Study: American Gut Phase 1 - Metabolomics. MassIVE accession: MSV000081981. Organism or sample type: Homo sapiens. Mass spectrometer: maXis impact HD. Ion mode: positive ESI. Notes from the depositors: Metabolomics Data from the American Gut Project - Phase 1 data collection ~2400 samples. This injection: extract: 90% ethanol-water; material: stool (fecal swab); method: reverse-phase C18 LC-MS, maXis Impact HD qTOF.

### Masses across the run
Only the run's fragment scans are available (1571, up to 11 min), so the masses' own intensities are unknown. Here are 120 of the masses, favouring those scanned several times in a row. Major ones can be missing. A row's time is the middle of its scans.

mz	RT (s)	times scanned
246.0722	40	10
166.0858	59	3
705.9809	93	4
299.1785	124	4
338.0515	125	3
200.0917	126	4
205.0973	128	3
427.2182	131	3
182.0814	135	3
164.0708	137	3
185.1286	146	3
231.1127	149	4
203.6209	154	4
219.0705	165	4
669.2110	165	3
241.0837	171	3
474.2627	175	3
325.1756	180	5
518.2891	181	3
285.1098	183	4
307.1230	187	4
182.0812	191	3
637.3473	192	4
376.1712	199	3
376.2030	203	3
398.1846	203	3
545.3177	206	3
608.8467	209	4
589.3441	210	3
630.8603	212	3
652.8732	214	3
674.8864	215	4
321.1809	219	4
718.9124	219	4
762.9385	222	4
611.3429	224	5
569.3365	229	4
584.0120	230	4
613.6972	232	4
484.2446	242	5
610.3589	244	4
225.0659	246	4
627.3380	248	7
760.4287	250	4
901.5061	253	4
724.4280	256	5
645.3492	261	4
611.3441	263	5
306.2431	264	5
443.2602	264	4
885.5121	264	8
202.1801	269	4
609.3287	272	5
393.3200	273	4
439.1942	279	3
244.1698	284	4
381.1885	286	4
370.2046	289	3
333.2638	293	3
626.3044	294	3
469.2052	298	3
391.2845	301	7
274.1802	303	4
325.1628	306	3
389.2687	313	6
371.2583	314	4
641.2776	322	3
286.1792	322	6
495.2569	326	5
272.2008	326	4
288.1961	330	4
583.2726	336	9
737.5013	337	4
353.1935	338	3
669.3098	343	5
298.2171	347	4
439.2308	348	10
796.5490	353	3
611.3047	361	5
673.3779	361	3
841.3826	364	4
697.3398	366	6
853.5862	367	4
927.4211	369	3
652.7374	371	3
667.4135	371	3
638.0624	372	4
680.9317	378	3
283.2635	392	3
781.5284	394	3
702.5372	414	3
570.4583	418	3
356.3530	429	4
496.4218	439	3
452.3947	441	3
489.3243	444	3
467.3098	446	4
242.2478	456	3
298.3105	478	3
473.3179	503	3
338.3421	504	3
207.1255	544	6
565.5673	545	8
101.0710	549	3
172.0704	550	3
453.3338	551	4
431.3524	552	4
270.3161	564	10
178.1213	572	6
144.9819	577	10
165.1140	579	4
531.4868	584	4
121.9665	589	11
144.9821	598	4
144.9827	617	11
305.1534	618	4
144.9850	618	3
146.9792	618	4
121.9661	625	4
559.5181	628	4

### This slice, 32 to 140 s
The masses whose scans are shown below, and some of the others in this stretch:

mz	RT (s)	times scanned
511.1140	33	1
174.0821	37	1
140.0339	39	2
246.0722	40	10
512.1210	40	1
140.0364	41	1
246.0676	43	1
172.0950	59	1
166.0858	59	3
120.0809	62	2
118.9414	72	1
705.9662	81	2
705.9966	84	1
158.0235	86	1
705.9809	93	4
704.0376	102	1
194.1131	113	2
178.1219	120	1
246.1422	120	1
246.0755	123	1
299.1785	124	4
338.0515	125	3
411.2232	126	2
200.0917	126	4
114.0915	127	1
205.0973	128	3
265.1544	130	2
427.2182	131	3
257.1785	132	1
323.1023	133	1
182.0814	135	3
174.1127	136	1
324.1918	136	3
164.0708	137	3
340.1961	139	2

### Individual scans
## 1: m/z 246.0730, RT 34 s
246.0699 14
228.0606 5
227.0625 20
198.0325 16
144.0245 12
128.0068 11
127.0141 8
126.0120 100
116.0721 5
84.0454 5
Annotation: Reads as iron adduct ion (FeC10H22OS+).

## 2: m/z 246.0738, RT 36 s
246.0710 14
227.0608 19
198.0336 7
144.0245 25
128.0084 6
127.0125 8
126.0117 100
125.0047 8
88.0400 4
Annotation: Reads as iron adduct ion (FeC10H22OS+).

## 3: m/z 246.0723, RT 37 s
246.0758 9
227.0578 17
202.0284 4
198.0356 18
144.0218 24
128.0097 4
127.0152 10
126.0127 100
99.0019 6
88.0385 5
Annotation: Reads as iron adduct ion (FeC10H22OS+).

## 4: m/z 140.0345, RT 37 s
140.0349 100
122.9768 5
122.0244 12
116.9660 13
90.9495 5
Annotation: Tentative composition C6H6NO3+.

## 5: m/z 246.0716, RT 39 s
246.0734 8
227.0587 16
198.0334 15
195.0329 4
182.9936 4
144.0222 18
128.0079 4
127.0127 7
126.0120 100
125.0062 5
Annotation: Reads as iron adduct ion (FeC10H22OS+).

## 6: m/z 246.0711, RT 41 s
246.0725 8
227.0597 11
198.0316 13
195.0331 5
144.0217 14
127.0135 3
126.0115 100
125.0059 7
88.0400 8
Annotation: Reads as iron adduct ion (FeC10H22OS+).

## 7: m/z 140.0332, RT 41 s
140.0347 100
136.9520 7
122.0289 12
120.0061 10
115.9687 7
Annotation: Tentative composition C6H6NO3+. A better scan would help confirm this.

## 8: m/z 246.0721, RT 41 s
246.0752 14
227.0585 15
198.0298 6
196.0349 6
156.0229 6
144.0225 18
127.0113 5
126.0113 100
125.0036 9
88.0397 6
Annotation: Reads as iron adduct ion (FeC10H22OS+).

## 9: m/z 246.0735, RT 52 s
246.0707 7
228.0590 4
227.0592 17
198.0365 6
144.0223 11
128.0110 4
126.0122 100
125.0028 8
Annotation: Reads as iron adduct ion (FeC10H22OS+).

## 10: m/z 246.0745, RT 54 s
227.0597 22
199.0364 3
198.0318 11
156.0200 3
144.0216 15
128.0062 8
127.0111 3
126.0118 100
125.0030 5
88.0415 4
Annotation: Reads as iron adduct ion (FeC10H22OS+).

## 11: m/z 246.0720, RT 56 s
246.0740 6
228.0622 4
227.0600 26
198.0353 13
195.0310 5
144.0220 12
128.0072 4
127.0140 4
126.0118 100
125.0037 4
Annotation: Reads as iron adduct ion (FeC10H22OS+).

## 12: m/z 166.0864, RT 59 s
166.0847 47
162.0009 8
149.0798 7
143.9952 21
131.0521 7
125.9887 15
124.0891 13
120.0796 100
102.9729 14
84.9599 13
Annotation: Likely Phenylalanine, NC(Cc1ccccc1)C(=O)O (C9H11NO2, [M+H]+). Likely class: Carboxylic acids and derivatives. A better scan would help confirm this.
Fragment ions: 120.0796: C8H10N+ phenylalanine immonium; 166.0847: C9H12NO2+ (precursor)
Candidates for C9H11NO2 [M+H]+, with the chance of each: Phenylalanine, NC(Cc1ccccc1)C(=O)O: 0.87; none of these: 0.13

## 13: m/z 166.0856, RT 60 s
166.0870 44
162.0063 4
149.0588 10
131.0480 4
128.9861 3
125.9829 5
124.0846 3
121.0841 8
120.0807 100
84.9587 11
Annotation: Likely Phenylalanine, NC(Cc1ccccc1)C(=O)O (C9H11NO2, [M+H]+). Likely class: Carboxylic acids and derivatives. A better scan would help confirm this.
Fragment ions: 120.0807: C8H10N+ phenylalanine immonium; 149.0588: C9H9O2+ (NH3 lost); 166.0870: C9H12NO2+ (precursor)
Candidates for C9H11NO2 [M+H]+, with the chance of each: Phenylalanine, NC(Cc1ccccc1)C(=O)O: 0.81; none of these: 0.19

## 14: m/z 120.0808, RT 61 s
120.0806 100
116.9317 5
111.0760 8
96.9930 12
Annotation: Tentative composition C8H10N+.

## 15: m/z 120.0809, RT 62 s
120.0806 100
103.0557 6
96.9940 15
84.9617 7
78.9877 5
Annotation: Tentative composition C8H10N+.

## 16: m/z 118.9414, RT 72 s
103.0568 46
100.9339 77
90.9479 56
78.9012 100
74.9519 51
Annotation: Reads as inorganic or metal-containing ion.

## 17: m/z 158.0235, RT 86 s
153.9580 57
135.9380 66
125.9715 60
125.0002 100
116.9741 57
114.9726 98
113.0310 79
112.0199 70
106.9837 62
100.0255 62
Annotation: Reads as inorganic or metal-containing ion.

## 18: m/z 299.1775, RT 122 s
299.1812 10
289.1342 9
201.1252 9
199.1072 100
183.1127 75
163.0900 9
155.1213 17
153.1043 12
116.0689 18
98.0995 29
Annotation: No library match. No formula scored well.

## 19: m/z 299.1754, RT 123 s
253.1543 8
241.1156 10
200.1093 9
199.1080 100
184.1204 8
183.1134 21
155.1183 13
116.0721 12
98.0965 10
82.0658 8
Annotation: Tentative composition C18H23N2O2+.

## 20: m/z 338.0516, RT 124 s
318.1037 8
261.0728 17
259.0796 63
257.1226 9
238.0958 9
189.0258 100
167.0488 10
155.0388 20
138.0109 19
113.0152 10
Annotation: [M+H]+ of C8H15N7O2S3; best candidate, uncertain: famotidine, NC(N)=Nc1nc(CSCCC(N)=NS(N)(=O)=O)cs1. Likely class: Azoles.
Fragment ions: 138.0109: C5H4N3S+; 155.0388: C5H7N4S+ (C3H9N3O2S2 lost); 189.0258: C5H9N4S2+ (C3H7N3O2S lost); 259.0796: C8H15N6S2+ (HNO2S lost)
Candidates for C8H15N7O2S3 [M+H]+, with the chance of each: famotidine, NC(N)=Nc1nc(CSCCC(N)=NS(N)(=O)=O)cs1: 0.58; NOS(=O)N=C(N)CCSCc1csc(N=C(N)N)n1: 0.03; none of these: 0.39

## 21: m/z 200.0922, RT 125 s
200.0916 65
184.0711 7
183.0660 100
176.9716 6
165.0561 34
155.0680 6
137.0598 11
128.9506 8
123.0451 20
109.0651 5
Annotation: Tentative composition C9H14NO4+. This ion alone may not settle the call.
Fragment ions: 109.0651: C7H9O+ (C2H5NO3 lost); 137.0598: C8H9O2+ (CH5NO2 lost); 183.0660: C9H11O4+ (NH3 lost); 200.0916: C9H14NO4+ (precursor)

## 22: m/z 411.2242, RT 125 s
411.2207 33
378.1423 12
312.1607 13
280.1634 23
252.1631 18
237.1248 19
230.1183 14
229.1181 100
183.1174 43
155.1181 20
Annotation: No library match. No formula scored well. Small ions: 155.1181 C8H15N2O+.

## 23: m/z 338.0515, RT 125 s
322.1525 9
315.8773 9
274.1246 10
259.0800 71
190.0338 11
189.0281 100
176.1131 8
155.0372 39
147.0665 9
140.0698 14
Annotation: [M+H]+ of C8H15N7O2S3; best candidate, uncertain: famotidine, NC(N)=Nc1nc(CSCCC(N)=NS(N)(=O)=O)cs1. Likely class: Azoles.
Fragment ions: 147.0665: C7H7N4+; 176.1131: C5H14N5O2+ (C3H2N2S3 lost); 259.0800: C8H15N6S2+ (HNO2S lost)
Candidates for C8H15N7O2S3 [M+H]+, with the chance of each: famotidine, NC(N)=Nc1nc(CSCCC(N)=NS(N)(=O)=O)cs1: 0.58; NOS(=O)N=C(N)CCSCc1csc(N=C(N)N)n1: 0.03; none of these: 0.39

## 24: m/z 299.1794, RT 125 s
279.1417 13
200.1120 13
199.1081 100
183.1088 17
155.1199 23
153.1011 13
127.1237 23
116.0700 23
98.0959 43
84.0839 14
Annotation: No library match. No formula scored well. Small ions: 127.1237 C7H15N2+, 116.0700 C5H10NO2+, 98.0959 C6H12N+.

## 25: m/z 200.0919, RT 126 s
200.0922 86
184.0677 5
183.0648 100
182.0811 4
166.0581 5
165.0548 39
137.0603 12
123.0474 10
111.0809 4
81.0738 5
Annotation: The ion is C9H14NO4+.
Fragment ions: 137.0603: C8H9O2+ (CH5NO2 lost); 165.0548: C9H9O3+ (H2O + NH3 lost); 183.0648: C9H11O4+ (NH3 lost); 200.0922: C9H14NO4+ (precursor)

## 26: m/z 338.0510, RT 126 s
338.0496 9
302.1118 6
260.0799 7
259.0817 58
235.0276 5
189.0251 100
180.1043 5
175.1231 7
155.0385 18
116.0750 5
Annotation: [M+H]+ of C8H15N7O2S3; best candidate, uncertain: famotidine, NC(N)=Nc1nc(CSCCC(N)=NS(N)(=O)=O)cs1. Likely class: Azoles. A better scan would help confirm this.
Fragment ions: 155.0385: C5H7N4S+ (C3H9N3O2S2 lost); 189.0251: C5H9N4S2+ (C3H7N3O2S lost); 338.0496: C8H16N7O2S3+ (precursor)
Candidates for C8H15N7O2S3 [M+H]+, with the chance of each: famotidine, NC(N)=Nc1nc(CSCCC(N)=NS(N)(=O)=O)cs1: 0.54; NOS(=O)N=C(N)CCSCc1csc(N=C(N)N)n1: 0.03; none of these: 0.43

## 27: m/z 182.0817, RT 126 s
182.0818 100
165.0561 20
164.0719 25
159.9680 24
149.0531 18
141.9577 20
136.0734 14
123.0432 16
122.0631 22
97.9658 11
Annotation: Tentative composition C9H12NO3+.

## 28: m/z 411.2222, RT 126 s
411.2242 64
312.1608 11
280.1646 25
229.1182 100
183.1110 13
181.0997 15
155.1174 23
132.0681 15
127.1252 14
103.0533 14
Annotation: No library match. No formula scored well. Small ions: 103.0533 C8H7+.

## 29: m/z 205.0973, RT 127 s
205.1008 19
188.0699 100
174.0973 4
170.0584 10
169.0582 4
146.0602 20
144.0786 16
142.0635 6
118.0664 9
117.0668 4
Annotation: Likely Tryptophan, NC(Cc1c[nH]c2ccccc12)C(=O)O (C11H12N2O2, [M+H]+). Likely class: Indoles and derivatives. A better scan would help confirm this.
Fragment ions: 146.0602: C9H8NO+ (C2H5NO lost); 188.0699: C11H10NO2+ (NH3 lost)
Candidates for C11H12N2O2 [M+H]+, with the chance of each: Tryptophan, NC(Cc1c[nH]c2ccccc12)C(=O)O: 0.87; none of these: 0.13

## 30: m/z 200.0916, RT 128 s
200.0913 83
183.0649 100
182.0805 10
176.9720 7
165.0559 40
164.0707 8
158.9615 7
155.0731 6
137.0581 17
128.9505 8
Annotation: The ion is C9H14NO4+. A better scan would help confirm this.
Fragment ions: 164.0707: C9H10NO2+ (2 H2O lost); 182.0805: C9H12NO3+ (H2O lost); 183.0649: C9H11O4+ (NH3 lost); 200.0913: C9H14NO4+ (precursor)

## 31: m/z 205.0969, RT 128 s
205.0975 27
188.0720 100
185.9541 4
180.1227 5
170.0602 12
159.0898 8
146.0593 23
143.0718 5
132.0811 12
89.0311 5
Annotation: The ion is C11H13N2O2+. A better scan would help confirm this.

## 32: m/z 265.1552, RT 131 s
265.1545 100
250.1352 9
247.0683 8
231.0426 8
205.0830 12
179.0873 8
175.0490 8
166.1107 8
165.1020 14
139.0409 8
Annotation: The ion is C14H21N2O3+. A better scan would help confirm this.

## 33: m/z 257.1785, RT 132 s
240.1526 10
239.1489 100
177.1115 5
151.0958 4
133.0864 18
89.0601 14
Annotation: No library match. No formula scored well.

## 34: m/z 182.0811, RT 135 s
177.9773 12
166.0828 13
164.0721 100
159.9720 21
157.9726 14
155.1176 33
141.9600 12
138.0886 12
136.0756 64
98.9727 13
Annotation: C9H12NO3+; most likely C9H11NO3 as [M+H]+. No structure assigned.

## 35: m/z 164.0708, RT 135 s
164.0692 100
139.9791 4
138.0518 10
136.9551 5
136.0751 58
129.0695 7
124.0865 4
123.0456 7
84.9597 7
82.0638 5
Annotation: Appears at about the same time as scan 34, and the two masses fit one molecule, C9H11NO3, as [M+H]+ there and [M+H-H2O]+ here. So this ion is probably C9H10NO2+.
Fragment ions: 136.0751: C8H10NO+ (CO lost); 164.0692: C9H10NO2+ (precursor)
Candidates for C9H9NO2 [M+H]+, with the chance of each: 5-hydroxy-2,3-dihydroindole-1-carbaldehyde, O=CN1CCc2cc(O)ccc21: 0.19; 3,4-dihydro-2H-pyrano[3,2-c]pyridine-8-carbaldehyde, O=Cc1cncc2c1OCCC2: 0.08; 6-acetyl-4-methylpyridine-3-carbaldehyde, CC(=O)c1cc(C)c(C=O)cn1: 0.04; none of these: 0.69

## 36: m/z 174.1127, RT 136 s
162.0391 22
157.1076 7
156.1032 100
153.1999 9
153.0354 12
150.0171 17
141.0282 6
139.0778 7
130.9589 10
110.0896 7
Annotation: The ion is C8H16NO3+.

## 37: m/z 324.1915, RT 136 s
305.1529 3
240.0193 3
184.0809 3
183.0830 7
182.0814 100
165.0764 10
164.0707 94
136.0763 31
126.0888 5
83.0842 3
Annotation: Tentative composition C16H26N3O4+.
Fragment ions: 136.0763: C8H10NO+ (C8H16N2O3 lost); 164.0707: C9H10NO2+ (C7H16N2O2 lost); 182.0814: C9H12NO3+ (C7H14N2O lost)

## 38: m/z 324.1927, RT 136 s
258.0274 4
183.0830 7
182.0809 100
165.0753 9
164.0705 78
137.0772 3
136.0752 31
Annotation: Tentative composition C16H26N3O4+.
Fragment ions: 136.0752: C8H10NO+ (C8H16N2O3 lost); 164.0705: C9H10NO2+ (C7H16N2O2 lost); 182.0809: C9H12NO3+ (C7H14N2O lost)

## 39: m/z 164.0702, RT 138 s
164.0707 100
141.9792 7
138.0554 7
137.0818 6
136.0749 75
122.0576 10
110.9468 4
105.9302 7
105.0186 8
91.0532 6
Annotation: Appears at about the same time as scan 34, and the two masses fit one molecule, C9H11NO3, as [M+H]+ there and [M+H-H2O]+ here. So this ion is probably C9H10NO2+.
Fragment ions: 91.0532: C7H7+ (C2H3NO2 lost); 136.0749: C8H10NO+ (CO lost); 138.0554: C7H8NO2+ (C2H2 lost); 164.0707: C9H10NO2+ (precursor)

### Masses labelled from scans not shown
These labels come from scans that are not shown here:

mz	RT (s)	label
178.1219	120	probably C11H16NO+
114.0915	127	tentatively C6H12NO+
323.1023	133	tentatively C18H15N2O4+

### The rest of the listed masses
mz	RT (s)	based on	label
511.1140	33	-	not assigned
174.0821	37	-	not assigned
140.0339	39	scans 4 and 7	tentatively C6H6NO3+
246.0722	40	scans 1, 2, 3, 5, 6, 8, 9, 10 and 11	probably an iron adduct ion
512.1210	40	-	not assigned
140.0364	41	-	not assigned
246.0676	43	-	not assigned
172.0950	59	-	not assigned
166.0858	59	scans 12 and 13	likely Phenylalanine, C9H11NO2 [M+H]+
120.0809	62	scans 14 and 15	tentatively C8H10N+
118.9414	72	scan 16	probably an inorganic or metal-containing ion
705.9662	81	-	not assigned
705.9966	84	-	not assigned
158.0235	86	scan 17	probably an inorganic or metal-containing ion
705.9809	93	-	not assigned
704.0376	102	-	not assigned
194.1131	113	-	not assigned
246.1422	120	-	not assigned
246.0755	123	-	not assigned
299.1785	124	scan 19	tentatively C18H23N2O2+
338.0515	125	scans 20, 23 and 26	tentatively famotidine, C8H15N7O2S3 [M+H]+
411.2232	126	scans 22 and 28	not assigned
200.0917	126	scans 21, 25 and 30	tentatively C9H14NO4+
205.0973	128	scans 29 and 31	likely Tryptophan, C11H12N2O2 [M+H]+
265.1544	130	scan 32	probably C14H21N2O3+
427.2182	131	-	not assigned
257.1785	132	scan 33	not assigned
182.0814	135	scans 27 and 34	probably C9H11NO3 [M+H]+
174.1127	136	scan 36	probably C8H16NO3+
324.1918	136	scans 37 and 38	tentatively C16H26N3O4+
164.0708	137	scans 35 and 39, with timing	probably [M+H-H2O]+ of the molecule that gives 182.0814 (C9H11NO3)
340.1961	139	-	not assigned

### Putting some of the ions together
- At 135 s, 2 masses probably come from one molecule, C9H11NO3: 182.0814 [M+H]+ and 164.0708 [M+H-H2O]+.